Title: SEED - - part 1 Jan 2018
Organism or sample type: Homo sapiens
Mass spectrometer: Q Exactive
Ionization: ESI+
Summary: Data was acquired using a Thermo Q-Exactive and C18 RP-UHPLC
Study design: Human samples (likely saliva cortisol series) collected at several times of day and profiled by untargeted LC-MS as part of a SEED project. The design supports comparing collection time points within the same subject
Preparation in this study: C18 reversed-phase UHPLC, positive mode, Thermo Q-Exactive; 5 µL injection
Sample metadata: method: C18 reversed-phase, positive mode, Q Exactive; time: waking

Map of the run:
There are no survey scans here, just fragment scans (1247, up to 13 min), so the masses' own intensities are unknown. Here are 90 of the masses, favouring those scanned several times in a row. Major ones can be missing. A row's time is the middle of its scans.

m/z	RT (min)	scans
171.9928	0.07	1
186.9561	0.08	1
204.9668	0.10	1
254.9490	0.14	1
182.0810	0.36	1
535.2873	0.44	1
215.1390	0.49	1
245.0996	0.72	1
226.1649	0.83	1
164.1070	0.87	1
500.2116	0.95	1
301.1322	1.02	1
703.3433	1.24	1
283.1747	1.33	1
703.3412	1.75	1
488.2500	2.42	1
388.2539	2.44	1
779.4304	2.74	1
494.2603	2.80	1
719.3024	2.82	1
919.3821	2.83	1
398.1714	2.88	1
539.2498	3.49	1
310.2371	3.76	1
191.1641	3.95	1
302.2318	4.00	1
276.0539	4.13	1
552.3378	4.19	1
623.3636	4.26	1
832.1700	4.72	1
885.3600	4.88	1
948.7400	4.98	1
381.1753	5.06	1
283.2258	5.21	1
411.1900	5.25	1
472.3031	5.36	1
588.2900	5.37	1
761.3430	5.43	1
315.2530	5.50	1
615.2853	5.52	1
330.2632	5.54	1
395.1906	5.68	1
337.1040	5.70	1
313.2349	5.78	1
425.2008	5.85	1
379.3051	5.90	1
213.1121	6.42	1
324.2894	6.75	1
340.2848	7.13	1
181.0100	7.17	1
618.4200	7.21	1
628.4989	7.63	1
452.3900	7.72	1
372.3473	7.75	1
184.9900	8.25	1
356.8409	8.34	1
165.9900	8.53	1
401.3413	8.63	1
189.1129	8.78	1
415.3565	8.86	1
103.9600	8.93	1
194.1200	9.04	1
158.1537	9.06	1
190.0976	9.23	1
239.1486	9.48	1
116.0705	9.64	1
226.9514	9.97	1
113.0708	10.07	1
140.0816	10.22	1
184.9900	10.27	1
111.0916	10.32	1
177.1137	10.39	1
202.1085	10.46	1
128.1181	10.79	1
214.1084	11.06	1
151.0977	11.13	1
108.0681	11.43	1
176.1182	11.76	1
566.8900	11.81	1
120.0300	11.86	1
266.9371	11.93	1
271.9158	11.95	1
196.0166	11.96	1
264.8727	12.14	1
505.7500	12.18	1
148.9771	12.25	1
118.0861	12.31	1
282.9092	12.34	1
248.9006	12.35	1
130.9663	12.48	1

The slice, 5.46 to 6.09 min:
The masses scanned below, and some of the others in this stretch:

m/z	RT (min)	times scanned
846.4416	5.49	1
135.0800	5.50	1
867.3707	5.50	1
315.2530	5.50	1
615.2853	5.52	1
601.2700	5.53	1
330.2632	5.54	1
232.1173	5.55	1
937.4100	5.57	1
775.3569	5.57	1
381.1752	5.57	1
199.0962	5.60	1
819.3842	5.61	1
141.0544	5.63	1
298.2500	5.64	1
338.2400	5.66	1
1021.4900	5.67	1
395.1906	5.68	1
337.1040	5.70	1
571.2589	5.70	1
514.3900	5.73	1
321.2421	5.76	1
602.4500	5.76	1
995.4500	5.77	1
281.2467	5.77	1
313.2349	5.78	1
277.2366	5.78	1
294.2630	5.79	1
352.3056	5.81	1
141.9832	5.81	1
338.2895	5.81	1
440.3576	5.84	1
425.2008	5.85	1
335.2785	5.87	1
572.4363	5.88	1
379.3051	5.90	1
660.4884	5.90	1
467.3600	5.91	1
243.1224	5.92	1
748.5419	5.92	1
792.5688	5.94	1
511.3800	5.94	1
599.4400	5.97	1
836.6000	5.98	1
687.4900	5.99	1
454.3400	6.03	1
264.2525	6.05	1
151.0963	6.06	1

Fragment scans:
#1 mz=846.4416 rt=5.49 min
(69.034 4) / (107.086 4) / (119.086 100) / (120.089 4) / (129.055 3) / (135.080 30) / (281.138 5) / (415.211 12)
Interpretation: Small ions: 135.080 C9H11O+, 119.086 C9H11+. No confident formula. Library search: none.

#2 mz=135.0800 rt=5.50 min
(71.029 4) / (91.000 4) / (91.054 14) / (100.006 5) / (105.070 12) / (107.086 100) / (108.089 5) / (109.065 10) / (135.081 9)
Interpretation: Ion C9H11O+, likely [M+H]+ of C9H10O; structure open. Confidence 0.88. Class: Benzene and substituted derivatives.
Chance of each structure for C9H10O [M+H]+: 3,4-Dimethylbenzaldehyde, Cc1ccc(C=O)cc1C: 15%; 2,4-Dimethylbenzaldehyde, Cc1ccc(C=O)c(C)c1: 7%; 3,5-Dimethylbenzaldehyde, Cc1cc(C)cc(C=O)c1: 4%; not listed: 74%
Peak formulas, by exact mass: 135.081 = precursor; 109.065 = C7H9O+ (C2H2 lost); 107.086 = C8H11+ (CO lost); 105.070 = C8H9+ (CH2O lost); 91.054 = C7H7+ (C2H4O lost)

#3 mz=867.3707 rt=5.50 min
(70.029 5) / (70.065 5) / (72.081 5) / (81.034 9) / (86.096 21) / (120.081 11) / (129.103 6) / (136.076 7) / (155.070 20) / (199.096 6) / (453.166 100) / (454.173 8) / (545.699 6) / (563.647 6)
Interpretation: Small ions: 155.070 C8H11O3+, 136.076 C8H10NO+, 129.103 C6H13N2O+, 120.081 C8H10N+, 86.096 C5H12N+, 81.034 C5H5O+, 72.081 C4H10N+, 70.065 C4H8N+. Often a marker: 86.096 (leucine or isoleucine immonium); isomers are possible. No confident formula. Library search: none.

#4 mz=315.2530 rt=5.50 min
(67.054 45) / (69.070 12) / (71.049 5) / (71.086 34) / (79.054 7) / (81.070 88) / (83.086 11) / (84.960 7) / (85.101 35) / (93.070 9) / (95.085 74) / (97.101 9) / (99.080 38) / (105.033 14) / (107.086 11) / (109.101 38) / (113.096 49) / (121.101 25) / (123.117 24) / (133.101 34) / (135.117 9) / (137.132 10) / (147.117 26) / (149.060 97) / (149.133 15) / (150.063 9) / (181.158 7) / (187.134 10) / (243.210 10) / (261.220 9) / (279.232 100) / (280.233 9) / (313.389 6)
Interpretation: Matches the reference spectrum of FA 18:1;O2: C18H34O4, ion [M+H]+. Belongs to fatty acid.
Peak formulas, by exact mass: 279.232 = C18H31O2+ (2 H2O lost); 261.220 = C18H29O+ (3 H2O lost); 243.210 = C18H27+; 187.134 = C10H19O3+; 149.133 = C11H17+; 147.117 = C11H15+; 137.132 = C10H17+; 135.117 = C10H15+; 133.101 = C10H13+; 123.117 = C9H15+; 121.101 = C9H13+; 113.096 = C7H13O+; 109.101 = C8H13+; 107.086 = C8H11+; 105.033 = C7H5O+; 99.080 = C6H11O+; 97.101 = C7H13+; 95.085 = C7H11+; 93.070 = C7H9+; 85.101 = C6H13+; 83.086 = C6H11+; 81.070 = C6H9+; 79.054 = C6H7+; 71.086 = C5H11+; 71.049 = C4H7O+; 69.070 = C5H9+; 67.054 = C5H7+

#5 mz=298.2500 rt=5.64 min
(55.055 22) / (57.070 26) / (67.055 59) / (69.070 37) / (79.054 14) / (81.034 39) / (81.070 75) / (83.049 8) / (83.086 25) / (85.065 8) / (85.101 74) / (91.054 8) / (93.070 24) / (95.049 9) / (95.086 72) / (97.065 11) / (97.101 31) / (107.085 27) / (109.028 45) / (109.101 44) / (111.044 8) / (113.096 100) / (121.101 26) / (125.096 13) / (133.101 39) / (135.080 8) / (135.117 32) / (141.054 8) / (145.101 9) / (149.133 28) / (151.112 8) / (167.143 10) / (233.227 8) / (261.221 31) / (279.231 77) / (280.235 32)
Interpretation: Small ions: 151.112 C10H15O+, 149.133 C11H17+, 135.117 C10H15+, 133.101 C10H13+, 125.096 C8H13O+, 121.101 C9H13+, 113.096 C7H13O+, 111.044 C6H7O2+, 109.101 C8H13+, 107.085 C8H11+, 97.101 C7H13+, 97.065 C6H9O+, 95.086 C7H11+, 93.070 C7H9+, 91.054 C7H7+, 85.101 C6H13+, 85.065 C5H9O+, 83.086 C6H11+, 83.049 C5H7O+, 81.070 C6H9+, 81.034 C5H5O+, 79.054 C6H7+, 69.070 C5H9+, 67.055 C5H7+, 57.070 C4H9+, 55.055 C4H7+. No confident formula. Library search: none.

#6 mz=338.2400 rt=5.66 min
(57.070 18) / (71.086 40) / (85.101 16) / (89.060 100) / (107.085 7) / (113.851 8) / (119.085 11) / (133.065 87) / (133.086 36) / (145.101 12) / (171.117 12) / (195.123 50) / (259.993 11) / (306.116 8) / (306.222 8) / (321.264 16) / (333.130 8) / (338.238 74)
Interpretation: Small ions: 119.085 C9H11+, 107.085 C8H11+, 89.060 C4H9O2+, 85.101 C6H13+, 71.086 C5H11+, 57.070 C4H9+. Often a marker: 89.060 (polyethylene glycol unit); isomers are possible. No confident formula. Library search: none.

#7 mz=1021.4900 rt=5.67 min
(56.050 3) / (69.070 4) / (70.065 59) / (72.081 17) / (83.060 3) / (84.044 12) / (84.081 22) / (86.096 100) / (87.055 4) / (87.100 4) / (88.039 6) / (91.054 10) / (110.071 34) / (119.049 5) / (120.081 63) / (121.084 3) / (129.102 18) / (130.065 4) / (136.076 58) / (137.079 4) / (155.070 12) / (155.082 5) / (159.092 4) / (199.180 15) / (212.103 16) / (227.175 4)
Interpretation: Small ions: 155.082 C7H11N2O2+, 136.076 C8H10NO+, 129.102 C6H13N2O+, 120.081 C8H10N+, 110.071 C5H8N3+, 91.054 C7H7+, 88.039 C3H6NO2+, 86.096 C5H12N+, 84.081 C5H10N+, 84.044 C4H6NO+, 72.081 C4H10N+, 70.065 C4H8N+. Often a marker: 136.076 (tyrosine immonium), 120.081 (phenylalanine immonium), 110.071 (histidine immonium); isomers are possible. No confident formula. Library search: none.

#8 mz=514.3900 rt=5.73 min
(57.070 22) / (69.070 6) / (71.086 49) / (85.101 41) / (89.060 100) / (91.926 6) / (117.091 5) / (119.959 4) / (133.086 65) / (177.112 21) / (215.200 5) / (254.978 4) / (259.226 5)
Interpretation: Small ions: 133.086 C6H13O3+, 89.060 C4H9O2+, 85.101 C6H13+, 71.086 C5H11+, 69.070 C5H9+, 57.070 C4H9+. Often a marker: 133.086 (polyethylene glycol unit), 89.060 (polyethylene glycol unit); isomers are possible. No confident formula. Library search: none.

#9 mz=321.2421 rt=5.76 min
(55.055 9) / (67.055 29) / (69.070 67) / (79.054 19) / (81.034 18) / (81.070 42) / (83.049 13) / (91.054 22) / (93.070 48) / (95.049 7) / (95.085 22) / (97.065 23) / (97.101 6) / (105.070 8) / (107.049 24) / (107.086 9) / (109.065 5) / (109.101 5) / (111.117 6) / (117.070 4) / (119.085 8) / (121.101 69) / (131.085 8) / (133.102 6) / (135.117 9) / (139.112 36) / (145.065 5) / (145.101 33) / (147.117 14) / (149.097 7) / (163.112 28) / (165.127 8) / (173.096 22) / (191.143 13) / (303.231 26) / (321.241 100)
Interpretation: Ion formula C20H33O3+; adduct and structure open. Confidence 0.99.
Peak formulas, by exact mass: 321.241 = precursor; 303.231 = C20H31O2+ (H2O lost); 191.143 = C13H19O+; 173.096 = C12H13O+; 165.127 = C11H17O+; 163.112 = C11H15O+; 149.097 = C10H13O+; 147.117 = C11H15+; 145.101 = C11H13+; 145.065 = C10H9O+; 139.112 = C9H15O+; 135.117 = C10H15+; 133.102 = C10H13+; 131.085 = C10H11+; 121.101 = C9H13+; 119.085 = C9H11+; 117.070 = C9H9+; 111.117 = C8H15+; 109.101 = C8H13+; 109.065 = C7H9O+; 107.086 = C8H11+; 107.049 = C7H7O+; 105.070 = C8H9+; 97.101 = C7H13+; 97.065 = C6H9O+; 95.085 = C7H11+; 95.049 = C6H7O+; 93.070 = C7H9+; 91.054 = C7H7+; 83.049 = C5H7O+; 81.070 = C6H9+; 81.034 = C5H5O+; 79.054 = C6H7+; 69.070 = C5H9+; 67.055 = C5H7+; 55.055 = C4H7+

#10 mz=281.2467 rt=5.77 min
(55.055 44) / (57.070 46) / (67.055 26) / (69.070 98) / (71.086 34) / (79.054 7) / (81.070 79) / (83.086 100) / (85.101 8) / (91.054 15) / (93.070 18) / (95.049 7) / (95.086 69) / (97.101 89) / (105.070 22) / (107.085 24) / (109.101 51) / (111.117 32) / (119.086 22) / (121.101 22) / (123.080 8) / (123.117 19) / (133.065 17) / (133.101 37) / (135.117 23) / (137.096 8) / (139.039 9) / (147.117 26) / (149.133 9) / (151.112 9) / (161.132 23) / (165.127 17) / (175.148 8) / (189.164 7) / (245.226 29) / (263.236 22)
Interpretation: Ion formula C18H33O2+; adduct and structure open. Confidence 1.00. Class: Fatty Acyls.
Peak formulas, by exact mass: 263.236 = C18H31O+ (H2O lost); 245.226 = C18H29+ (2 H2O lost); 165.127 = C11H17O+; 151.112 = C10H15O+; 149.133 = C11H17+; 147.117 = C11H15+; 137.096 = C9H13O+; 135.117 = C10H15+; 133.101 = C10H13+; 123.117 = C9H15+; 123.080 = C8H11O+; 121.101 = C9H13+; 119.086 = C9H11+; 111.117 = C8H15+; 109.101 = C8H13+; 107.085 = C8H11+; 105.070 = C8H9+; 97.101 = C7H13+; 95.086 = C7H11+; 95.049 = C6H7O+; 93.070 = C7H9+; 91.054 = C7H7+; 85.101 = C6H13+; 83.086 = C6H11+; 81.070 = C6H9+; 79.054 = C6H7+; 71.086 = C5H11+; 69.070 = C5H9+; 67.055 = C5H7+; 57.070 = C4H9+; 55.055 = C4H7+

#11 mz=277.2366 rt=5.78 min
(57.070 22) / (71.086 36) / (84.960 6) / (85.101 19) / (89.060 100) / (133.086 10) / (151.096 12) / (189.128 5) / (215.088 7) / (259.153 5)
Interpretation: Tentatively 2-[2-(2-nonoxyethoxy)ethoxy]ethanol, CCCCCCCCCOCCOCCOCCO (C15H32O4, [M+H]+). Confidence 0.63. Class: Organooxygen compounds.
Chance of each structure for C15H32O4 [M+H]+: 2-[2-(2-nonoxyethoxy)ethoxy]ethanol, CCCCCCCCCOCCOCCOCCO: 63%; not listed: 37%
Peak formulas, by exact mass: 151.096 = C6H15O4+; 85.101 = C6H13+; 71.086 = C5H11+; 57.070 = C4H9+

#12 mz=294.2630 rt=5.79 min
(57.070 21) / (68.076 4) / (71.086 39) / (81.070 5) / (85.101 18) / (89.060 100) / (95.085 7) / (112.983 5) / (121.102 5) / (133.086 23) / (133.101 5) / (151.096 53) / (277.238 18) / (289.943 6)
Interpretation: Comes out with scan 11, and together they fit one molecule, C15H32O4, as [M+H]+ there and [M+NH4]+ here. The ion is then C15H36NO4+.
Chance of each structure for C15H32O4 [M+NH4]+: 2-[2-(2-nonoxyethoxy)ethoxy]ethanol, CCCCCCCCCOCCOCCOCCO: 49%; 2-[2-[2-(7-methyloctoxy)ethoxy]ethoxy]ethanol, CC(C)CCCCCCOCCOCCOCCO: 4%; 2-[2-[2-(6-methyloctoxy)ethoxy]ethoxy]ethanol, CCC(C)CCCCCOCCOCCOCCO: 4%; not listed: 43%
Peak formulas, by exact mass: 277.238 = C15H33O4+ (NH3 lost); 151.096 = C6H15O4+; 133.101 = C10H13+; 121.102 = C9H13+; 95.085 = C7H11+; 85.101 = C6H13+; 81.070 = C6H9+; 71.086 = C5H11+; 57.070 = C4H9+

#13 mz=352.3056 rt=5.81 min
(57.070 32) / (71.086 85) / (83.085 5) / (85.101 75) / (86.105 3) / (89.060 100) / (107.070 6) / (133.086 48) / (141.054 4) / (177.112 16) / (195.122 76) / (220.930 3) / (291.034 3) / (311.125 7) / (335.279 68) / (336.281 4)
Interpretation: Tentatively 2-[2-[2-(2-decoxyethoxy)ethoxy]ethoxy]ethanol, CCCCCCCCCCOCCOCCOCCOCCO or a related isomer (C18H38O5, [M+NH4]+). Confidence 0.57. Class: Organooxygen compounds.
Peak formulas, by exact mass: 335.279 = C18H39O5+ (NH3 lost); 195.122 = C8H19O5+; 107.070 = C4H11O3+; 85.101 = C6H13+; 83.085 = C6H11+; 71.086 = C5H11+; 57.070 = C4H9+

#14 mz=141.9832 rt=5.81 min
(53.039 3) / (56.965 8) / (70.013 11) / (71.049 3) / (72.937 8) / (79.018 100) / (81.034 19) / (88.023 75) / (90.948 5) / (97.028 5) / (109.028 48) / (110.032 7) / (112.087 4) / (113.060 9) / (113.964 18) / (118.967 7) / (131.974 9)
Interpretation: Small ions: 79.018 C5H3O+. No confident formula. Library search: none.

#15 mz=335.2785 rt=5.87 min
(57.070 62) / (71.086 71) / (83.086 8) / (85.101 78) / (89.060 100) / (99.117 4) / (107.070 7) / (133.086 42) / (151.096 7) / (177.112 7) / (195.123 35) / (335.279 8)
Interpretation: Elutes with scan 13, and the two masses fit one molecule, C18H38O5, as [M+NH4]+ there and [M+H]+ here. That would make the ion C18H39O5+.
Peak formulas, by exact mass: 335.279 = precursor; 195.123 = C8H19O5+; 151.096 = C6H15O4+; 107.070 = C4H11O3+; 85.101 = C6H13+; 83.086 = C6H11+; 71.086 = C5H11+; 57.070 = C4H9+

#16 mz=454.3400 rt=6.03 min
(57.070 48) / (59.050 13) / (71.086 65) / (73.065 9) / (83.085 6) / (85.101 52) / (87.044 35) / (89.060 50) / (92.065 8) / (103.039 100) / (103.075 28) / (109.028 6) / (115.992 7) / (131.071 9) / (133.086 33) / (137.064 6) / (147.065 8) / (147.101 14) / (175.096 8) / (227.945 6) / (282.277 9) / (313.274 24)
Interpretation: Ion C22H48NO8+, likely [M+NH4]+ of C22H44O8; structure open. Confidence 0.98. Class: Carboxylic acids and derivatives.
Chance of each structure for C22H44O8 [M+NH4]+: CCCCCCCCCCOCCOCCOCCOCCOCCOCC(=O)O: 24%; not listed: 76%
Peak formulas, by exact mass: 313.274 = C19H37O3+; 175.096 = C8H15O4+; 147.101 = C7H15O3+; 147.065 = C6H11O4+; 133.086 = C6H13O3+; 131.071 = C6H11O3+; 109.028 = C6H5O2+; 103.075 = C5H11O2+; 103.039 = C4H7O3+; 89.060 = C4H9O2+; 87.044 = C4H7O2+; 85.101 = C6H13+; 83.085 = C6H11+; 73.065 = C4H9O+; 71.086 = C5H11+; 59.050 = C3H7O+; 57.070 = C4H9+

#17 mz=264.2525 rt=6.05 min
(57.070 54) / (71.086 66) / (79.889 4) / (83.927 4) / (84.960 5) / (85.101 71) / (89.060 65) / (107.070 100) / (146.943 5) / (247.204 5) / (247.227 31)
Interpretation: Ion C14H34NO3+, likely [M+NH4]+ of C14H30O3; structure open. Confidence 0.96.
Chance of each structure for C14H30O3 [M+NH4]+: 2-(2-decoxyethoxy)ethanol, CCCCCCCCCCOCCOCCO: 24%; 2-[2-(8-methylnonoxy)ethoxy]ethanol, CC(C)CCCCCCCOCCOCCO: 8%; 2-[2-(7-methylnonoxy)ethoxy]ethanol, CCC(C)CCCCCCOCCOCCO: 4%; not listed: 64%
Peak formulas, by exact mass: 247.227 = C14H31O3+ (NH3 lost); 107.070 = C4H11O3+; 85.101 = C6H13+; 71.086 = C5H11+; 57.070 = C4H9+

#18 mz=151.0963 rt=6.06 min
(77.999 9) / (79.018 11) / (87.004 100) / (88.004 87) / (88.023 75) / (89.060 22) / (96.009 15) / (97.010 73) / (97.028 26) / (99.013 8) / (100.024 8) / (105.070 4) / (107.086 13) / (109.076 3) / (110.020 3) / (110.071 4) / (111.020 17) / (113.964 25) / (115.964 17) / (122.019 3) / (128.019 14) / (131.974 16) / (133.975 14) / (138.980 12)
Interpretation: Ion formula C6H15O4+; adduct and structure open. Much of the strong signal is not assigned to this ion.

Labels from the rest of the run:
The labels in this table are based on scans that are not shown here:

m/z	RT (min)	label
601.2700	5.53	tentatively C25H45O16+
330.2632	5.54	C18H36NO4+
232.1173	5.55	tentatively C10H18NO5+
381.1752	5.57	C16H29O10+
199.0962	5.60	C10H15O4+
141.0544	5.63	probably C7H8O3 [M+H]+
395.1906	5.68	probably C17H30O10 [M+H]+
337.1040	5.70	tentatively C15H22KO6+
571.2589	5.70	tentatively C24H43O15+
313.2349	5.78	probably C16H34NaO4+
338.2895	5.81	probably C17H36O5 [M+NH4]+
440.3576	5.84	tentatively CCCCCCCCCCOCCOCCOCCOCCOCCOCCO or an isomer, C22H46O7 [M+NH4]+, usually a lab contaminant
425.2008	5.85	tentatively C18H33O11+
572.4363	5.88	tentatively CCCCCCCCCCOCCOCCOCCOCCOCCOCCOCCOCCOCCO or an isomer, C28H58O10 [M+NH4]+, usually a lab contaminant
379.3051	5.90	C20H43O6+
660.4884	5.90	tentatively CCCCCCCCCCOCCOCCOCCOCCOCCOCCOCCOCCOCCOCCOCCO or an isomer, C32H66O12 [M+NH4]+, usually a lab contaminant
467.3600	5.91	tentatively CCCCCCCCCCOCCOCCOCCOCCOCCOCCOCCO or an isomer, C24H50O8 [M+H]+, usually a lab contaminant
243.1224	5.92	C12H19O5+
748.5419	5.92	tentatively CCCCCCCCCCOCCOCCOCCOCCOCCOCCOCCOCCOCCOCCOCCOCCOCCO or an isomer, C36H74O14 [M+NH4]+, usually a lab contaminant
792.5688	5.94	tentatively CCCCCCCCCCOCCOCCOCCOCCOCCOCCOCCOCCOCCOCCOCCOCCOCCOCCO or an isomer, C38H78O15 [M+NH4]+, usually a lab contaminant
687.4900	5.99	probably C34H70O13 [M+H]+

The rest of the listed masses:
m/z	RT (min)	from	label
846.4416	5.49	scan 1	unknown
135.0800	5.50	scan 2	probably C9H10O [M+H]+
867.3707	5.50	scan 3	unknown
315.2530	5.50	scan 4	putatively FA 18:1;O2, C18H34O4 [M+H]+
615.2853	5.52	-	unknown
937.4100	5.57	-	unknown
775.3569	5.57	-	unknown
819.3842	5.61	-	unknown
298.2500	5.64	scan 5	unknown
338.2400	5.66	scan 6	unknown
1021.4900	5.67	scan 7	unknown
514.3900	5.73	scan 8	unknown
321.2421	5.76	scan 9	C20H33O3+
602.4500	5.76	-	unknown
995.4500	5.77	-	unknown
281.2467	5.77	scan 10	C18H33O2+
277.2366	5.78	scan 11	tentatively 2-[2-(2-nonoxyethoxy)ethoxy]ethanol, C15H32O4 [M+H]+, usually a lab contaminant
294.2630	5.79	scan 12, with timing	probably [M+NH4]+ of the molecule that gives 277.2366 (tentatively 2-[2-(2-nonoxyethoxy)ethoxy]ethanol), usually a lab contaminant
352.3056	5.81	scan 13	tentatively 2-[2-[2-(2-decoxyethoxy)ethoxy]ethoxy]ethanol or an isomer, C18H38O5 [M+NH4]+, usually a lab contaminant
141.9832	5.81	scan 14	unknown
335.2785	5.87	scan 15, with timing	probably [M+H]+ of the molecule that gives 352.3056 (C18H38O5), usually a lab contaminant
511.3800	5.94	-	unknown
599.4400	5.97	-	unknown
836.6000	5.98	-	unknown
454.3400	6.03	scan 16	probably C22H44O8 [M+NH4]+
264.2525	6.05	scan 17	probably C14H30O3 [M+NH4]+, in a PEG-type series, so probably a contaminant
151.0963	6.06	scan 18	probably C6H15O4+ (the spectrum may be mixed)

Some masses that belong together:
- At 5.78 min, 2 masses probably come from one molecule, tentatively 2-[2-(2-nonoxyethoxy)ethoxy]ethanol (C15H32O4), usually a lab contaminant: 277.2366 [M+H]+ and 294.2630 [M+NH4]+.
- At 5.81 min, 2 masses probably come from one molecule, tentatively 2-[2-[2-(2-decoxyethoxy)ethoxy]ethoxy]ethanol or an isomer (C18H38O5), usually a lab contaminant: 352.3056 [M+NH4]+ and 335.2785 [M+H]+.